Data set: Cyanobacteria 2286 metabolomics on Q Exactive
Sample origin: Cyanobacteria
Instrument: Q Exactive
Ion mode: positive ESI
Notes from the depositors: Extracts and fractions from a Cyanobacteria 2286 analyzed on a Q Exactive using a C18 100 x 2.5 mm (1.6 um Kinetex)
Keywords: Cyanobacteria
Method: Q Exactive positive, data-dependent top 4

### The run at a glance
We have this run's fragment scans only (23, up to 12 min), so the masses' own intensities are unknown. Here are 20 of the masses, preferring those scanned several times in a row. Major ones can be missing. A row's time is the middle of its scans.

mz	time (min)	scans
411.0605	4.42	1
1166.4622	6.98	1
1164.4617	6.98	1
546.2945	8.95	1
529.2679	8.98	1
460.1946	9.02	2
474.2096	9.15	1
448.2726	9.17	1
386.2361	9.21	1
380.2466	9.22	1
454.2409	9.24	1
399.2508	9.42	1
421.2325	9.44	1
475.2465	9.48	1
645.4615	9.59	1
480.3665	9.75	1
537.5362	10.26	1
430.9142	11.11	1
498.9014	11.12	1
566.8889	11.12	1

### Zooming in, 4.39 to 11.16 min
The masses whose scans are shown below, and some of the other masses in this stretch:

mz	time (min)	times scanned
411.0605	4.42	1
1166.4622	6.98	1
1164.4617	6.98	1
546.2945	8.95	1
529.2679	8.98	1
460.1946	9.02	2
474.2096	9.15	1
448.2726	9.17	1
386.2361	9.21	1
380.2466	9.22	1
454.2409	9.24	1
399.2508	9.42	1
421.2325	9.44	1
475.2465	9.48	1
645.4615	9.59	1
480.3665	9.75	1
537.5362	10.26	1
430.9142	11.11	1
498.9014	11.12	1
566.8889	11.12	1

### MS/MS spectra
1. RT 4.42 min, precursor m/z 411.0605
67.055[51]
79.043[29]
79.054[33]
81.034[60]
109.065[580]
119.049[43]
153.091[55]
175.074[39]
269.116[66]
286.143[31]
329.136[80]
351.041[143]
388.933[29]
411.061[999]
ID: Losses from the precursor: C2H4O2 to 351.041. Low-mass fragments fit 81.034 C5H5O+, 79.054 C6H7+, 67.055 C5H7+.

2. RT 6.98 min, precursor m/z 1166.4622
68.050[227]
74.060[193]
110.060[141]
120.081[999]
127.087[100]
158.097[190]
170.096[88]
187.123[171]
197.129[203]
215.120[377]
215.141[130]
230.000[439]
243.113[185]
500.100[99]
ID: Low-mass fragments fit 170.096 C12H12N+, 158.097 C11H12N+, 120.081 C8H10N+, 74.060 C3H8NO+, 68.050 C4H6N+. Commonly read as 120.081 (phenylalanine immonium), though other structures fit.

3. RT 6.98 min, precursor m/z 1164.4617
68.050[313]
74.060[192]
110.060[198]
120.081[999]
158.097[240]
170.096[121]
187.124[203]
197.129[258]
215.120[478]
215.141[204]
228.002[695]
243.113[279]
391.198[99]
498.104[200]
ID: Low-mass fragments fit 170.096 C12H12N+, 158.097 C11H12N+, 120.081 C8H10N+, 74.060 C3H8NO+, 68.050 C4H6N+. Commonly read as 120.081 (phenylalanine immonium), though other structures fit.

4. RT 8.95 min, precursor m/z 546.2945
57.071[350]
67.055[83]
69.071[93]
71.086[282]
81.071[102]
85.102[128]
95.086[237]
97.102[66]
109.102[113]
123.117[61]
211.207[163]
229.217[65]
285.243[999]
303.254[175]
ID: Tentatively the lipid SQMG 14:0 (C23H44O11S, [M+NH4]+).
Peak formulas, by exact mass: 57.071 = C4H9+ | 67.055 = C5H7+ | 69.071 = C5H9+ | 71.086 = C5H11+ | 81.071 = C6H9+ | 85.102 = C6H13+ | 95.086 = C7H11+ | 97.102 = C7H13+ | 109.102 = C8H13+ | 123.117 = C9H15+ | 211.207 = C14H27O+ | 229.217 = C14H29O2+ | 285.243 = C17H33O3+ | 303.254 = C17H35O4+

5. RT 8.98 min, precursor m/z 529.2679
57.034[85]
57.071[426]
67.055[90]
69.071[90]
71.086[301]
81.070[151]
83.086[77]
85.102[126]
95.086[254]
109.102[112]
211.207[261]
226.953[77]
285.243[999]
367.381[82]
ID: Elutes with scan 4, and together they fit one molecule, C23H44O11S, as [M+NH4]+ there and [M+H]+ here. Tentatively the lipid SQMG 14:0 (C23H44O11S, [M+H]+).
Peak formulas, by exact mass: 57.034 = C3H5O+ | 57.071 = C4H9+ | 67.055 = C5H7+ | 69.071 = C5H9+ | 71.086 = C5H11+ | 81.070 = C6H9+ | 83.086 = C6H11+ | 85.102 = C6H13+ | 95.086 = C7H11+ | 109.102 = C8H13+ | 211.207 = C14H27O+ | 285.243 = C17H33O3+

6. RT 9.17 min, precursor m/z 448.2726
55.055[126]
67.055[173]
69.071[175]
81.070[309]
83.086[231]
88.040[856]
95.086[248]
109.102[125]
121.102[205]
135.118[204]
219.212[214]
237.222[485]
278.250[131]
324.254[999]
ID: Tentative formulas, best first: C22H42NO6S+ 0.59; C25H38NO6+ 0.09. The first would be C22H41NO6S as [M+H]+. Under C22H42NO6S+: peaks explained: 324.254 C19H34NO3+, 278.250 C18H32NO+, 237.222 C16H29O+, 219.212 C16H27+, 135.118 C10H15+, 121.102 C9H13+, 109.102 C8H13+, 95.086 C7H11+, 88.040 C3H6NO2+, 83.086 C6H11+, 81.070 C6H9+, 69.071 C5H9+, 67.055 C5H7+, 55.055 C4H7+.

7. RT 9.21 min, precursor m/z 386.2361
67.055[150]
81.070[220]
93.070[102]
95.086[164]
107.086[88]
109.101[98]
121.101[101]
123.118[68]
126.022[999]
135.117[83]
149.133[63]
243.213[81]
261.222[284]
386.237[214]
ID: Tentatively the lipid FA 18:3 amide of taurine (C20H35NO4S, [M+H]+).
Peak formulas, by exact mass: 67.055 = C5H7+ | 81.070 = C6H9+ | 93.070 = C7H9+ | 95.086 = C7H11+ | 107.086 = C8H11+ | 109.101 = C8H13+ | 121.101 = C9H13+ | 123.118 = C9H15+ | 126.022 = C2H8NO3S+ | 135.117 = C10H15+ | 149.133 = C11H17+ | 261.222 = C18H29O+ (loss of C2H7NO3S) | 386.237 = C20H36NO4S+ precursor

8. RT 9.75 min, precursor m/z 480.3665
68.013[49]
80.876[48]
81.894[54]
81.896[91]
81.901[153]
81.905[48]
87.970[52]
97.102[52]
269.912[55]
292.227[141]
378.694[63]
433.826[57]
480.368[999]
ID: The ion is C26H51NNaO5+. Another ion of the same compound would help confirm this.

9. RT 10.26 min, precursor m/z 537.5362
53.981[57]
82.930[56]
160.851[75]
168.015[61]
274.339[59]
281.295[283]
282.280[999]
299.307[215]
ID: Likely N-[2-(hexadecanoylamino)ethyl]hexadecanamide, CCCCCCCCCCCCCCCC(=O)NCCNC(=O)CCCCCCCCCCCCCCC or a close isomer (C34H68N2O2, [M+H]+). Class: Fatty Acyls.
Peak formulas, by exact mass: 281.295 = C18H37N2+ | 282.280 = C18H36NO+ | 299.307 = C18H39N2O+

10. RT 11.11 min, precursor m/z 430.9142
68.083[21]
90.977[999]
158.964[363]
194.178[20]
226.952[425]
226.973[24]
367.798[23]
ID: Likely salt cluster ion.

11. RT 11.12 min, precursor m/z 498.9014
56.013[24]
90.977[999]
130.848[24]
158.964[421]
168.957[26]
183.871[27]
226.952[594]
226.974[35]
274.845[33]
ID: Likely salt cluster ion.

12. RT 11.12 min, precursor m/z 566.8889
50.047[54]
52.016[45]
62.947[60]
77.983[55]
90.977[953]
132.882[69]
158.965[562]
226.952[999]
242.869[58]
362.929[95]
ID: Likely salt cluster ion.

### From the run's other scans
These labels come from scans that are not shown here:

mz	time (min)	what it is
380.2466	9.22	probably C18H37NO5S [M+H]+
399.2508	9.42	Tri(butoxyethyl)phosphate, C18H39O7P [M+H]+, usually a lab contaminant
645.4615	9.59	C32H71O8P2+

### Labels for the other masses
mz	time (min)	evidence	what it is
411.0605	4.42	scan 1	unknown
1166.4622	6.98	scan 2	unknown
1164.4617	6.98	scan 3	unknown
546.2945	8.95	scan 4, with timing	probably [M+NH4]+ of the molecule that gives 529.2679 (tentatively SQMG 14:0)
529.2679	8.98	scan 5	tentatively SQMG 14:0, C23H44O11S [M+H]+
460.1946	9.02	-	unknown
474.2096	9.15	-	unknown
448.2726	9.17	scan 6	unknown
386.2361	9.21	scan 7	tentatively FA 18:3 amide of taurine, C20H35NO4S [M+H]+
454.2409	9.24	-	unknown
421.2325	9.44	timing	probably [M+Na]+ of the molecule that gives 399.2508 (Tri(butoxyethyl)phosphate), usually a lab contaminant
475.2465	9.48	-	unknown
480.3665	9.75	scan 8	probably C26H51NNaO5+
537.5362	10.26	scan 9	likely N-[2-(hexadecanoylamino)ethyl]hexadecanamide or an isomer, C34H68N2O2 [M+H]+, usually a lab contaminant
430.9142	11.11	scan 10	probably a salt cluster ion
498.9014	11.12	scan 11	probably a salt cluster ion
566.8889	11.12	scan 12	probably a salt cluster ion

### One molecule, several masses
- At 8.98 min, 2 masses probably come from one molecule, tentatively SQMG 14:0 (C23H44O11S): 529.2679 [M+H]+ and 546.2945 [M+NH4]+.
- At 9.42 min, 2 masses probably come from one molecule, Tri(butoxyethyl)phosphate (C18H39O7P), usually a lab contaminant: 399.2508 [M+H]+ and 421.2325 [M+Na]+.